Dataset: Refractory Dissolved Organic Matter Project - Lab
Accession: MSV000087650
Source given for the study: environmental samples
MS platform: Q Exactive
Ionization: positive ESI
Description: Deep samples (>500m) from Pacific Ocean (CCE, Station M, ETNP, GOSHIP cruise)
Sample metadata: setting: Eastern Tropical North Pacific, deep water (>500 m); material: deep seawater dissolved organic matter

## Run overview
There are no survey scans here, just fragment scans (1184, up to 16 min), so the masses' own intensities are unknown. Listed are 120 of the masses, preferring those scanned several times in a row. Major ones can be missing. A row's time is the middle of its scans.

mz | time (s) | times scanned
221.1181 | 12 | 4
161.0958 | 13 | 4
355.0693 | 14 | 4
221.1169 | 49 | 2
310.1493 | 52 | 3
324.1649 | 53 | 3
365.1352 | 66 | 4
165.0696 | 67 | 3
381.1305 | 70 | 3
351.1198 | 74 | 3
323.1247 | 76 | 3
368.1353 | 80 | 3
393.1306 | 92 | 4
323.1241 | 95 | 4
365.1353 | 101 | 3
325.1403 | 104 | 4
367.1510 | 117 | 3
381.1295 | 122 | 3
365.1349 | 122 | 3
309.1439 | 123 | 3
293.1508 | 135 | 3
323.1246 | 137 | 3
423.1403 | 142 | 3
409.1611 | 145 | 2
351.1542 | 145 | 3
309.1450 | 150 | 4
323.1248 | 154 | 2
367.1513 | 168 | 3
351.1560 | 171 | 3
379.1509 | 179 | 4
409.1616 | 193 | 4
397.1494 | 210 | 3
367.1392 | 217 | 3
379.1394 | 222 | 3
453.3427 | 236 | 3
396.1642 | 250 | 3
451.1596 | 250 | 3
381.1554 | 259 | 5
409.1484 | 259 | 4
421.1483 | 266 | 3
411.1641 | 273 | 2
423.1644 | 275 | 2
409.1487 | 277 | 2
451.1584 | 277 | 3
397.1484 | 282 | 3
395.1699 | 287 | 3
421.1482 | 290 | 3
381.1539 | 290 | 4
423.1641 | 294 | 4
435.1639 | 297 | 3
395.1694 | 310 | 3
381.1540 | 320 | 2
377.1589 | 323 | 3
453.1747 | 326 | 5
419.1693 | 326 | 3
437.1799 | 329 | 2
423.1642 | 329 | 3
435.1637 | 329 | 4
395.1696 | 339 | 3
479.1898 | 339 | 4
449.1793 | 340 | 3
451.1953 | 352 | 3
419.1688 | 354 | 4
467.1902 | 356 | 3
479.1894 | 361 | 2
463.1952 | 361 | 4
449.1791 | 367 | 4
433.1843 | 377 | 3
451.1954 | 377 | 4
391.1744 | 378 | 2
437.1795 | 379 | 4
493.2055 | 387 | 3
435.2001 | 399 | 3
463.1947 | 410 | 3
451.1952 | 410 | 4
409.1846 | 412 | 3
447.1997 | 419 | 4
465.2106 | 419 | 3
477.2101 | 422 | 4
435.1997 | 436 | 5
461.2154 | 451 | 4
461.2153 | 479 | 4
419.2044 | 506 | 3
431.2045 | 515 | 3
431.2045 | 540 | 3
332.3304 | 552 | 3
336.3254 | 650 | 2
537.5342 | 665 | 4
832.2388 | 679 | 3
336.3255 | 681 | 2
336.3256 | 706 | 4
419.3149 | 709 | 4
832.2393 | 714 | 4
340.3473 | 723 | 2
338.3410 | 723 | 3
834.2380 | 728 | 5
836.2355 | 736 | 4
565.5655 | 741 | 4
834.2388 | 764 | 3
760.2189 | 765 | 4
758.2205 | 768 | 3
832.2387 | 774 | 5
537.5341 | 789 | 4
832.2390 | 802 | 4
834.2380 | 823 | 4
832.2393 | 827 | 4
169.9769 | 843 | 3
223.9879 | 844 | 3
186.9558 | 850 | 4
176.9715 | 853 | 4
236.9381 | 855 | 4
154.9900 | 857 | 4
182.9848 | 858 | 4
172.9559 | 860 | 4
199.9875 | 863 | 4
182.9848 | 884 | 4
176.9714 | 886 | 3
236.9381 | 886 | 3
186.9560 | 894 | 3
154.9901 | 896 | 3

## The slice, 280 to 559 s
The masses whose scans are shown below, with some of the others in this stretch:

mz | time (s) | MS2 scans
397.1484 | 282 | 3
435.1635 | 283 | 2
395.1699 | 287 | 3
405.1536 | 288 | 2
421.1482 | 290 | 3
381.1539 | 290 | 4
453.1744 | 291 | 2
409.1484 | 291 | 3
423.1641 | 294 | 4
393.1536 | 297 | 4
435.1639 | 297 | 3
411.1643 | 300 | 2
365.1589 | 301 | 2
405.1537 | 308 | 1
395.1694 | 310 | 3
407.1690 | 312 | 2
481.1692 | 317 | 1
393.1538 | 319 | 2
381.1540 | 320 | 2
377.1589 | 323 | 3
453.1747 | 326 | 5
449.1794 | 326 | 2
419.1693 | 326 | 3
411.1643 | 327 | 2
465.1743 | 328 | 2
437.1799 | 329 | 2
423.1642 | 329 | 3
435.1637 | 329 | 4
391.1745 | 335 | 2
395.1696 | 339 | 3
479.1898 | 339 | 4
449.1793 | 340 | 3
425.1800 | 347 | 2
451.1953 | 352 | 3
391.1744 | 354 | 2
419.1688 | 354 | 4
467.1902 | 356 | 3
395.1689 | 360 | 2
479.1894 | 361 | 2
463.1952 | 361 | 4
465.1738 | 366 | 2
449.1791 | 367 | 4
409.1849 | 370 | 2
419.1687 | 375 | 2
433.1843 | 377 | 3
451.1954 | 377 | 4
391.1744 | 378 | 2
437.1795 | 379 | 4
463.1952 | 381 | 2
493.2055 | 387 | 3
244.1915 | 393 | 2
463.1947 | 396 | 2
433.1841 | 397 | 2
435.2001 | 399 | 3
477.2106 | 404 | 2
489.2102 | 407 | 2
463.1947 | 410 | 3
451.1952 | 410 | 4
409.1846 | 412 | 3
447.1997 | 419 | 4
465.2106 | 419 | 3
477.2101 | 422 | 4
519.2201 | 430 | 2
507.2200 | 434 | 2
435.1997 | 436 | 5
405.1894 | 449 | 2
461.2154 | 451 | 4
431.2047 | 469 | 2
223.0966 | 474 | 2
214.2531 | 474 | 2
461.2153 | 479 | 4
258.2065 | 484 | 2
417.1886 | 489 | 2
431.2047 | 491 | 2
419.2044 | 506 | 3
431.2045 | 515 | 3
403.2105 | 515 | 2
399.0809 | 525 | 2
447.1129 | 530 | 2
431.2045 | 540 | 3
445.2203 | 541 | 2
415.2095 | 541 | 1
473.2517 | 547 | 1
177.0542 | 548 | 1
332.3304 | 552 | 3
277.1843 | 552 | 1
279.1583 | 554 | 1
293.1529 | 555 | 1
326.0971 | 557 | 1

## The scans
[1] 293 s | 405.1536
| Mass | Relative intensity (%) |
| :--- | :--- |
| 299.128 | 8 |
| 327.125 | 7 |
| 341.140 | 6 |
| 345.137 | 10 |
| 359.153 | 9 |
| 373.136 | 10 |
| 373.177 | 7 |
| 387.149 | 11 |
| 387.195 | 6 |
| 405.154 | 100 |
Ion formula probably C21H25O8+.

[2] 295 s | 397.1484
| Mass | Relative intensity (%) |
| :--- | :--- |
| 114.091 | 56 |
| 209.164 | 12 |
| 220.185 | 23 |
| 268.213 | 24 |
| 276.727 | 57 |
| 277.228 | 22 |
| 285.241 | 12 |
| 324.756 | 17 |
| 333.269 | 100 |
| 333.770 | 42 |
Ion formula probably C19H25O9+. This scan alone may not settle the call. Some main peaks are unassigned, so the spectrum may be mixed.

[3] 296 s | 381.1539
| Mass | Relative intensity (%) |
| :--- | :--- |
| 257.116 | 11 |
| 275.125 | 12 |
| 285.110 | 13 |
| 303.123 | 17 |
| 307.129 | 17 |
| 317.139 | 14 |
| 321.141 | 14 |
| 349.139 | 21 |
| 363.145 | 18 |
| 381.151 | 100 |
C19H25O8+; most likely C19H24O8 as [M+H]+. No structure assigned.

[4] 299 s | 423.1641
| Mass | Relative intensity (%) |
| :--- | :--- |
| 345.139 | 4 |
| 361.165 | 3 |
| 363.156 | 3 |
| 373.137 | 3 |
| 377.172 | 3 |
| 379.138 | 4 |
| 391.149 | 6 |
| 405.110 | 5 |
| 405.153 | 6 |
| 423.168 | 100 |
Precursor loses H2O to 405.153. No confident formula. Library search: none.

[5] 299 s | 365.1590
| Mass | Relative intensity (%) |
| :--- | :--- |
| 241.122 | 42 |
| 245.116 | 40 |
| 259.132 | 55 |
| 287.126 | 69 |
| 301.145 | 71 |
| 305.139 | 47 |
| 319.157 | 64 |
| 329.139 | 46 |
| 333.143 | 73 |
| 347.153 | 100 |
No confident formula. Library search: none.

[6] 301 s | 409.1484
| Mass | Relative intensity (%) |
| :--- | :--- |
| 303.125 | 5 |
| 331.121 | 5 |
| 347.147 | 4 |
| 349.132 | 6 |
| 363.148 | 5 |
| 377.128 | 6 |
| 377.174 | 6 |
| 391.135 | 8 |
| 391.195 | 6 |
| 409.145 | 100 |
Composition C20H25O9+; not identified further.

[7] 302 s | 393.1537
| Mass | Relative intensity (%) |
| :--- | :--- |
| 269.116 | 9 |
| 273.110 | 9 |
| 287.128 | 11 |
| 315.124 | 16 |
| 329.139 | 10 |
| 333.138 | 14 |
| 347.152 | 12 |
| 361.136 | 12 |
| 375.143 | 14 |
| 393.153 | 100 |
C20H25O8+; most likely C20H24O8 as [M+H]+. No structure assigned.

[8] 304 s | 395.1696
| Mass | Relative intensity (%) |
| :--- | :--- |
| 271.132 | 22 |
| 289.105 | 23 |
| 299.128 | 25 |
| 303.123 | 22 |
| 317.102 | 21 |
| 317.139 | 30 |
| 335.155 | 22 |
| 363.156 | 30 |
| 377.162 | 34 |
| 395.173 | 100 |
Composition C20H27O8+; not identified further. This scan alone may not settle the call.

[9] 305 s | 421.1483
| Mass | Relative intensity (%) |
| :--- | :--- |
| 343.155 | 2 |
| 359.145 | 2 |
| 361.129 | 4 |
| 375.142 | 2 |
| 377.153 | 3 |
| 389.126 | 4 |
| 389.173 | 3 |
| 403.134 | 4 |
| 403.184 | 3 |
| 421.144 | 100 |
Precursor loses CH2O2 to 375.142. No confident formula. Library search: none.

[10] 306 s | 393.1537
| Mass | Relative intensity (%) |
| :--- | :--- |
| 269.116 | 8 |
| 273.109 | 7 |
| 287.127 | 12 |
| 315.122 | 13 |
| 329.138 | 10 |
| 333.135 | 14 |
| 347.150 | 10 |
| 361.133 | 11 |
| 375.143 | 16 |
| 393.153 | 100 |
C20H25O8+; most likely C20H24O8 as [M+H]+. No structure assigned. Confidence 0.85.
Peak assignments:
  269.116 = C17H17O3+ (loss of C3H8O5)
  287.127 = C17H19O4+ (loss of C3H6O4)
  315.122 = C18H19O5+ (loss of C2H6O3)
  375.143 = C20H23O7+ (loss of H2O)
  393.153 = C20H25O8+ (precursor)

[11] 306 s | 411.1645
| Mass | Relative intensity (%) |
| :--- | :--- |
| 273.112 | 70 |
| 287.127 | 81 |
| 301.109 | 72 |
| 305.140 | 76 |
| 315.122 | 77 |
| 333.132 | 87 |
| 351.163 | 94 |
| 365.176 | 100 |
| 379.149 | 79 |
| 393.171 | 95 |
C20H27O9+; most likely C20H26O9 as [M+H]+. No structure assigned.

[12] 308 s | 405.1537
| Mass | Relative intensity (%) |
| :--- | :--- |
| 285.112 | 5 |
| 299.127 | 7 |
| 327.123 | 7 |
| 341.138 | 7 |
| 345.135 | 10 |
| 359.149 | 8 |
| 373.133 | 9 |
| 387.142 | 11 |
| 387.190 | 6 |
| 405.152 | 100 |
Ion formula probably C21H25O8+.

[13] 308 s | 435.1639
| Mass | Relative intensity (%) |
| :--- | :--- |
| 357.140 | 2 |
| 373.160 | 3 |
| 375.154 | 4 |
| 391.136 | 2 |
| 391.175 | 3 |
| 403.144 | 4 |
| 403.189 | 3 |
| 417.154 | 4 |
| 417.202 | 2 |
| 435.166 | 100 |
Composition C22H27O9+; not identified further. This scan alone may not settle the call.

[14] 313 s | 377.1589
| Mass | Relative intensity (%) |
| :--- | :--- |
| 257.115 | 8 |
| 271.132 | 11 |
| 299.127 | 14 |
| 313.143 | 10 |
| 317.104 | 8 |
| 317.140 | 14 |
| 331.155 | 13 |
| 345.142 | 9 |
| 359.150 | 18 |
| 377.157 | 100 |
C20H25O7+; most likely C20H24O7 as [M+H]+. No structure assigned.

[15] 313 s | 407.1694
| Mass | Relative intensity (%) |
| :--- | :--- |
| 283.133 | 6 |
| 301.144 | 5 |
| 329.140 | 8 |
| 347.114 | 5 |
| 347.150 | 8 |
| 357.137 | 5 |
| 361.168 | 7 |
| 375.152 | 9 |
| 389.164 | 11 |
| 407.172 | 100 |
No confident formula. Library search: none.

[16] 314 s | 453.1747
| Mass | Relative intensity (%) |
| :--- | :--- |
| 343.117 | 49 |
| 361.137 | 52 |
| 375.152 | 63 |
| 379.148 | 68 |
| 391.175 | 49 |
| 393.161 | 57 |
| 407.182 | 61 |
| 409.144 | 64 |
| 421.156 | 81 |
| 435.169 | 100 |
No confident formula. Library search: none.

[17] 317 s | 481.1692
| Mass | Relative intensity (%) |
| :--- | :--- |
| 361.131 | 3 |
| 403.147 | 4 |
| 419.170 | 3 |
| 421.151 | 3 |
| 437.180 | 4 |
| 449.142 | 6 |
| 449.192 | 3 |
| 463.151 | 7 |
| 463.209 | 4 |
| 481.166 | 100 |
Precursor loses CH4O to 449.142, CO2 to 437.180. No confident formula. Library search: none.

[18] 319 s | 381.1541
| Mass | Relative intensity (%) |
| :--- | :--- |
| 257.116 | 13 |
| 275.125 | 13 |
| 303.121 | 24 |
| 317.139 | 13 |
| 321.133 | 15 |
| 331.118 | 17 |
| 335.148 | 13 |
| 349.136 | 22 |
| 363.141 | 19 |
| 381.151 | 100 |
C19H25O8+; most likely C19H24O8 as [M+H]+. No structure assigned. Confidence 0.82.
Peak assignments:
  257.116 = C16H17O3+ (loss of C3H8O5)
  303.121 = C17H19O5+ (loss of C2H6O3)
  321.133 = C17H21O6+ (loss of C2H4O2)
  335.148 = C18H23O6+ (loss of CH2O2)
  381.151 = C19H25O8+ (precursor)

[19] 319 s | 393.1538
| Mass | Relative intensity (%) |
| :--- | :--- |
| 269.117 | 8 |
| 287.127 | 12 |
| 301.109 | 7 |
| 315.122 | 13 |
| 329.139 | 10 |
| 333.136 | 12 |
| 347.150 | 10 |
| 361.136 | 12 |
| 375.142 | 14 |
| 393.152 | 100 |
C20H25O8+; most likely C20H24O8 as [M+H]+. No structure assigned. Confidence 0.86.
Peak assignments:
  269.117 = C17H17O3+ (loss of C3H8O5)
  287.127 = C17H19O4+ (loss of C3H6O4)
  315.122 = C18H19O5+ (loss of C2H6O3)
  375.142 = C20H23O7+ (loss of H2O)
  393.152 = C20H25O8+ (precursor)

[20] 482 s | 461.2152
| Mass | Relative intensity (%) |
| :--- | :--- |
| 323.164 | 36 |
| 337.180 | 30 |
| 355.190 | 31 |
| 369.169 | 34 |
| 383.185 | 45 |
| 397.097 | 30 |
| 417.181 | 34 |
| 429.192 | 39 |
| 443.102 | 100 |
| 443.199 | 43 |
No confident formula. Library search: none.

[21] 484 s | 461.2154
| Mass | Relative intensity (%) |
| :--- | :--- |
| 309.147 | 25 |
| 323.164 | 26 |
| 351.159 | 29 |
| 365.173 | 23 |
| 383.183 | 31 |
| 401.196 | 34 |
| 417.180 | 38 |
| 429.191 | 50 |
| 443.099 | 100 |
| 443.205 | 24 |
Precursor loses H2O to 443.205. No confident formula. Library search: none.

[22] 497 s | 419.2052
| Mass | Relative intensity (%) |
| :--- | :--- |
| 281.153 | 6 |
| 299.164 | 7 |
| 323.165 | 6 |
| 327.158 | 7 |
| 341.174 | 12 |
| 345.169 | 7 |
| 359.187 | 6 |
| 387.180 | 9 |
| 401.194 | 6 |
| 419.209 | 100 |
Composition C23H31O7+; not identified further. This scan alone may not settle the call. Confidence 0.90.
Peak assignments:
  281.153 = C19H21O2+ (loss of C4H10O5)
  299.164 = C19H23O3+ (loss of C4H8O4)
  327.158 = C20H23O4+ (loss of C3H8O3)
  341.174 = C21H25O4+ (loss of C2H6O3)
  345.169 = C20H25O5+ (loss of C3H6O2)
  387.180 = C22H27O6+ (loss of CH4O)
  401.194 = C23H29O6+ (loss of H2O)
  419.209 = C23H31O7+ (precursor)

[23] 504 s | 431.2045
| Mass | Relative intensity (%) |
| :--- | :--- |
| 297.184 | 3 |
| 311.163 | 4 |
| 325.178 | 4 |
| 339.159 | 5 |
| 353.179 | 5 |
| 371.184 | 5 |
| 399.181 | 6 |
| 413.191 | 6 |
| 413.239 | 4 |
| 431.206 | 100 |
Composition C24H31O7+; not identified further. This scan alone may not settle the call. Confidence 0.95.
Peak assignments:
  297.184 = C20H25O2+ (loss of C4H6O5)
  311.163 = C20H23O3+ (loss of C4H8O4)
  325.178 = C21H25O3+ (loss of C3H6O4)
  339.159 = C21H23O4+ (loss of C3H8O3)
  371.184 = C22H27O5+ (loss of C2H4O2)
  431.206 = C24H31O7+ (precursor)

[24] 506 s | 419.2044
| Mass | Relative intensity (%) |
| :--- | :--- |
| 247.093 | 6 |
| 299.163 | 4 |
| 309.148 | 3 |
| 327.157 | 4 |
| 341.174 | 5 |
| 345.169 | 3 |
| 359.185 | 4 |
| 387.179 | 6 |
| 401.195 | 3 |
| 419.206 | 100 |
Ion formula probably C23H31O7+. This scan alone may not settle the call. Confidence 0.87.
Chance of each structure for C23H30O7 [M+H]+:
  12% Picrasin B acetate, COC1=C(C)C2CC(=O)OC3CC4C(C)CC(OC(C)=O)C(=O)C4(C)C(C1=O)C32C
  88% other
Peak assignments:
  299.163 = C19H23O3+ (loss of C4H8O4)
  309.148 = C20H21O3+
  327.157 = C20H23O4+ (loss of C3H8O3)
  341.174 = C21H25O4+ (loss of C2H6O3)
  345.169 = C20H25O5+ (loss of C3H6O2)
  359.185 = C21H27O5+ (loss of C2H4O2)
  387.179 = C22H27O6+ (loss of CH4O)
  401.195 = C23H29O6+ (loss of H2O)
  419.206 = C23H31O7+ (precursor)

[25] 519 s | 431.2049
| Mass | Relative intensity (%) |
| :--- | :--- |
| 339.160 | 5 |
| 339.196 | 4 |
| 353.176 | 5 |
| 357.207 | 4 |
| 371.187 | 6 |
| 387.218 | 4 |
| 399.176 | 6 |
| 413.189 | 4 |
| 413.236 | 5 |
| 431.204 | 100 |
Ion formula probably C24H31O7+. This scan alone may not settle the call.

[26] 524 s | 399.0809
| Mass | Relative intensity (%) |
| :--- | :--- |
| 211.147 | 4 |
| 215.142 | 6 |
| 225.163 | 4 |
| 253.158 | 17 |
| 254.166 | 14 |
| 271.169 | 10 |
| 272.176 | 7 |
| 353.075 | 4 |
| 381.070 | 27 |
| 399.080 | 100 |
Precursor loses H2O to 381.070, CH2O2 to 353.075. No confident formula. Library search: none.

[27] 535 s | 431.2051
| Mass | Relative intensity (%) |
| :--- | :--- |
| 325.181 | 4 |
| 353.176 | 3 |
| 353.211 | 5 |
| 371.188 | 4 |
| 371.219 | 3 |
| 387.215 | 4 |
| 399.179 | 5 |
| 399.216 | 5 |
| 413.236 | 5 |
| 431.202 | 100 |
Composition C24H31O7+; not identified further. This scan alone may not settle the call.

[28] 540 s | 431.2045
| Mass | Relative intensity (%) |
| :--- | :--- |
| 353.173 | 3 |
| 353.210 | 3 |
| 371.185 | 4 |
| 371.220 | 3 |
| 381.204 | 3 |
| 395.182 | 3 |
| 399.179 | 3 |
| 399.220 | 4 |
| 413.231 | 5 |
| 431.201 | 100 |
Ion formula probably C22H32NaO7+. This scan alone may not settle the call. Confidence 0.75.
Peak assignments:
  353.173 = C22H25O4+
  371.185 = C22H27O5+
  431.201 = C22H32NaO7+ (precursor)

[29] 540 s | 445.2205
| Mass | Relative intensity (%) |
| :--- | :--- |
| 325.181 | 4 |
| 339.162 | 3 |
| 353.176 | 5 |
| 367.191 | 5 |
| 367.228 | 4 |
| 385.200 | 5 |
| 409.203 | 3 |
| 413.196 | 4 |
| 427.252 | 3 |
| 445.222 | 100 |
Ion formula probably C25H33O7+.

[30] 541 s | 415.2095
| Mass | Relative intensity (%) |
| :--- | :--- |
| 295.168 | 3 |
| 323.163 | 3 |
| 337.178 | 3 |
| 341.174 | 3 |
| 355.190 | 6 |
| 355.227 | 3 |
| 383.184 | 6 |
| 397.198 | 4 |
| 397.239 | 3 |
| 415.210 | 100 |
Precursor loses H2O to 397.198, CH4O to 383.184. No confident formula. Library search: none.

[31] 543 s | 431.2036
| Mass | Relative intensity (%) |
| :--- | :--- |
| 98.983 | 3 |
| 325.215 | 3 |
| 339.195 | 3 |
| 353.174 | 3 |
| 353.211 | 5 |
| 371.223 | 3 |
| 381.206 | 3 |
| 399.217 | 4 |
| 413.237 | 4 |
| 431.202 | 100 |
Ion formula probably C22H32NaO7+.

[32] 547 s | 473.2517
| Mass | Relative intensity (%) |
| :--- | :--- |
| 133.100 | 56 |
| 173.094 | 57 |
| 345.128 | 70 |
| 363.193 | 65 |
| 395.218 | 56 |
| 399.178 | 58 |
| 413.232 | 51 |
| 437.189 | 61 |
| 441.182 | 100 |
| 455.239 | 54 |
Ion formula probably C27H37O7+. Confidence 0.71.
Peak assignments:
  133.100 = C10H13+
  363.193 = C24H27O3+
  399.178 = C23H27O6+ (loss of C4H10O)
  413.232 = C25H33O5+ (loss of C2H4O2)

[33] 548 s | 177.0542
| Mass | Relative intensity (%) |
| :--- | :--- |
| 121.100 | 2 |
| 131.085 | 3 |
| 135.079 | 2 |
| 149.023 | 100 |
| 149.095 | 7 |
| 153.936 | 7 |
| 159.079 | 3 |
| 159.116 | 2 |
Tentatively Monoethyl phthalate, CCOC(=O)c1ccccc1C(=O)O or a related isomer (C10H10O4, [M+H-H2O]+). Confidence 0.65.
Chance of each structure for C10H10O4 [M+H-H2O]+:
  28% Monoethyl phthalate, CCOC(=O)c1ccccc1C(=O)O
  72% other
Peak assignments:
  149.023 = C8H5O3+ (loss of C2H4)

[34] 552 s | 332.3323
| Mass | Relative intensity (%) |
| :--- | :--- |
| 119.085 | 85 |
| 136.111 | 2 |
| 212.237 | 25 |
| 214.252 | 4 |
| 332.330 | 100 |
[M]+ of C23H42N; probably dodecyl-[(4-ethylphenyl)methyl]-dimethylazanium, CCCCCCCCCCCC[N+](C)(C)Cc1ccc(CC)cc1 or a near isomer. Confidence 0.72. Likely class: Benzene and substituted derivatives.
Peak assignments:
  119.085 = C9H11+
  212.237 = C14H30N+ (loss of C9H12)
  214.252 = C14H32N+ (loss of C9H10)
  332.330 = C23H42N+ (precursor)

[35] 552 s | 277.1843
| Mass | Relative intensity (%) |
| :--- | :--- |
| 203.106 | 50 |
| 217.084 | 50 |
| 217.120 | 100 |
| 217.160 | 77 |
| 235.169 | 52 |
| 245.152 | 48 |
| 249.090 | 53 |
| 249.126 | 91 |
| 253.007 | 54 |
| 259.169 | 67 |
No confident formula. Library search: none.

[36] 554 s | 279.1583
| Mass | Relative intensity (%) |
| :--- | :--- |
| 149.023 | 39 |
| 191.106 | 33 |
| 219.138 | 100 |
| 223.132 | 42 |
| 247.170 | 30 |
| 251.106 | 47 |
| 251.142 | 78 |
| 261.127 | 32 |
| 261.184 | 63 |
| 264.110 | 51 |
Composition C16H23O4+; not identified further.

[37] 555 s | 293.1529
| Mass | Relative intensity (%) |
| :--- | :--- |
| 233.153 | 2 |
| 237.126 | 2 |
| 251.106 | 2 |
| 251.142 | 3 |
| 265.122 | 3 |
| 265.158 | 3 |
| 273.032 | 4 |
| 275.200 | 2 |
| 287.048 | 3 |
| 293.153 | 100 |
Ion formula probably C20H21O2+.

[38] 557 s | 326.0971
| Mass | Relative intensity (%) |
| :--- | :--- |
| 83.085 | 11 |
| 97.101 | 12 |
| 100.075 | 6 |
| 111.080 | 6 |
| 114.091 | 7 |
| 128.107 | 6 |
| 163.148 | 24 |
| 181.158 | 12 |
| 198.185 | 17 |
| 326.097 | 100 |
Low-mass fragments fit 128.107 C7H14NO+, 114.091 C6H12NO+, 111.080 C7H11O+, 100.075 C5H10NO+, 97.101 C7H13+, 83.085 C6H11+. No confident formula. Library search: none.

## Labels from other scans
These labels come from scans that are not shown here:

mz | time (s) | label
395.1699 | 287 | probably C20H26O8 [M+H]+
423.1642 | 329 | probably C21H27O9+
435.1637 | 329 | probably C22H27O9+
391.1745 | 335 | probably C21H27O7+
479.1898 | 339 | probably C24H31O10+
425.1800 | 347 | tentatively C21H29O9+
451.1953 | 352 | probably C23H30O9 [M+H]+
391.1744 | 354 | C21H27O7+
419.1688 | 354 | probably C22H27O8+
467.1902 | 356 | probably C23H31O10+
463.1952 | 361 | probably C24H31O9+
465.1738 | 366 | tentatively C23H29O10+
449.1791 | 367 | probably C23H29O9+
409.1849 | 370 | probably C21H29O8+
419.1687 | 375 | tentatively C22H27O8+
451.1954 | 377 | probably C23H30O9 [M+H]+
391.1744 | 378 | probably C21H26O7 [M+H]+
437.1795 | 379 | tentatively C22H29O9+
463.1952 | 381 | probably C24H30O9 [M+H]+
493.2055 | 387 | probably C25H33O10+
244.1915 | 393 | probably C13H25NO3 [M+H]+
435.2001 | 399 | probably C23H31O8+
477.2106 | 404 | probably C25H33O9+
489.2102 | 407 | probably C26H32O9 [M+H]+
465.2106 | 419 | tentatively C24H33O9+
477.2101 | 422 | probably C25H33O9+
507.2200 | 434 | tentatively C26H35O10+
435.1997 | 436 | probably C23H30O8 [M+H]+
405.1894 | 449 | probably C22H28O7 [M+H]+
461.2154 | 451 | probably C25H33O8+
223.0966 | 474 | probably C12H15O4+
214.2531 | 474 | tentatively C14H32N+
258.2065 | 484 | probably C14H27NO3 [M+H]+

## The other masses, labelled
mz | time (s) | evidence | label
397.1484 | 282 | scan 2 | tentatively C19H25O9+ (the spectrum may be mixed)
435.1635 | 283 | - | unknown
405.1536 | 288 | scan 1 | tentatively C21H25O8+
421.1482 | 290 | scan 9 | unknown
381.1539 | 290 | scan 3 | probably C19H24O8 [M+H]+
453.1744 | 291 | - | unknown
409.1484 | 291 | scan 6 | probably C20H25O9+
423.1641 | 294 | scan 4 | unknown
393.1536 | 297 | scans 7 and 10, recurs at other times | probably C20H24O8 [M+H]+ (perhaps background, or a peak's tail)
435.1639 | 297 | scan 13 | probably C22H27O9+
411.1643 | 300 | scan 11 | probably C20H26O9 [M+H]+
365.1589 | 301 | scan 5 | unknown
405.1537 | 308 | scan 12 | tentatively C21H25O8+
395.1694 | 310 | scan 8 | probably C20H27O8+
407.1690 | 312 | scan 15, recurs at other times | unknown (perhaps background, or a peak's tail)
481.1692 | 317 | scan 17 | unknown
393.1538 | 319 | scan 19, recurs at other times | probably C20H24O8 [M+H]+ (perhaps background, or a peak's tail)
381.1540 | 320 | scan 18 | probably C19H24O8 [M+H]+
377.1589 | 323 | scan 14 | probably C20H24O7 [M+H]+
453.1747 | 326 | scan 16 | unknown
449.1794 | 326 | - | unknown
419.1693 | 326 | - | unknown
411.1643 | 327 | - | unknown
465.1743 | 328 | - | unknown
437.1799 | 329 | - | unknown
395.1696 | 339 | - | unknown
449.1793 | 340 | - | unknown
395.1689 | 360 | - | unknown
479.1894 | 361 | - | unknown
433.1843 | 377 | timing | probably [M+H-H2O]+ of the molecule that gives 451.1954 (C23H30O9)
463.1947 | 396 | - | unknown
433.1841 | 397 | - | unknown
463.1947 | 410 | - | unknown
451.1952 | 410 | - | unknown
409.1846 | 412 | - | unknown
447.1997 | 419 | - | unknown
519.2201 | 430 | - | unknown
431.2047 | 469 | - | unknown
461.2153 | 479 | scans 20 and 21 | unknown
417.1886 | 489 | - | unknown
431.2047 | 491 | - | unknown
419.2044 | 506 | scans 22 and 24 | probably C23H31O7+
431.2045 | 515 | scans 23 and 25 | probably C24H31O7+
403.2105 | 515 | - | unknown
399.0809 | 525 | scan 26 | unknown
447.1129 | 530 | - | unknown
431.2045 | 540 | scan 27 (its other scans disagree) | probably C24H31O7+
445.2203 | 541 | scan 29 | tentatively C25H33O7+
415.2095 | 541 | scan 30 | unknown
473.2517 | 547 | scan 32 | tentatively C27H37O7+
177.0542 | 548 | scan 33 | tentatively Monoethyl phthalate or an isomer, C10H10O4 [M+H-H2O]+, usually a lab contaminant
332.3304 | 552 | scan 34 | likely dodecyl-[(4-ethylphenyl)methyl]-dimethylazanium or an isomer, C23H42N [M]+, usually a lab contaminant
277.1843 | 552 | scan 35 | unknown
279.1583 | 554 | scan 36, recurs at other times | probably C16H23O4+ (perhaps background, or a peak's tail)
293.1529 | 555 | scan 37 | tentatively C20H21O2+
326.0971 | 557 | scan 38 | unknown

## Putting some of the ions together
- At 377 s, 2 masses probably come from one molecule, C23H30O9: 451.1954 [M+H]+ and 433.1843 [M+H-H2O]+.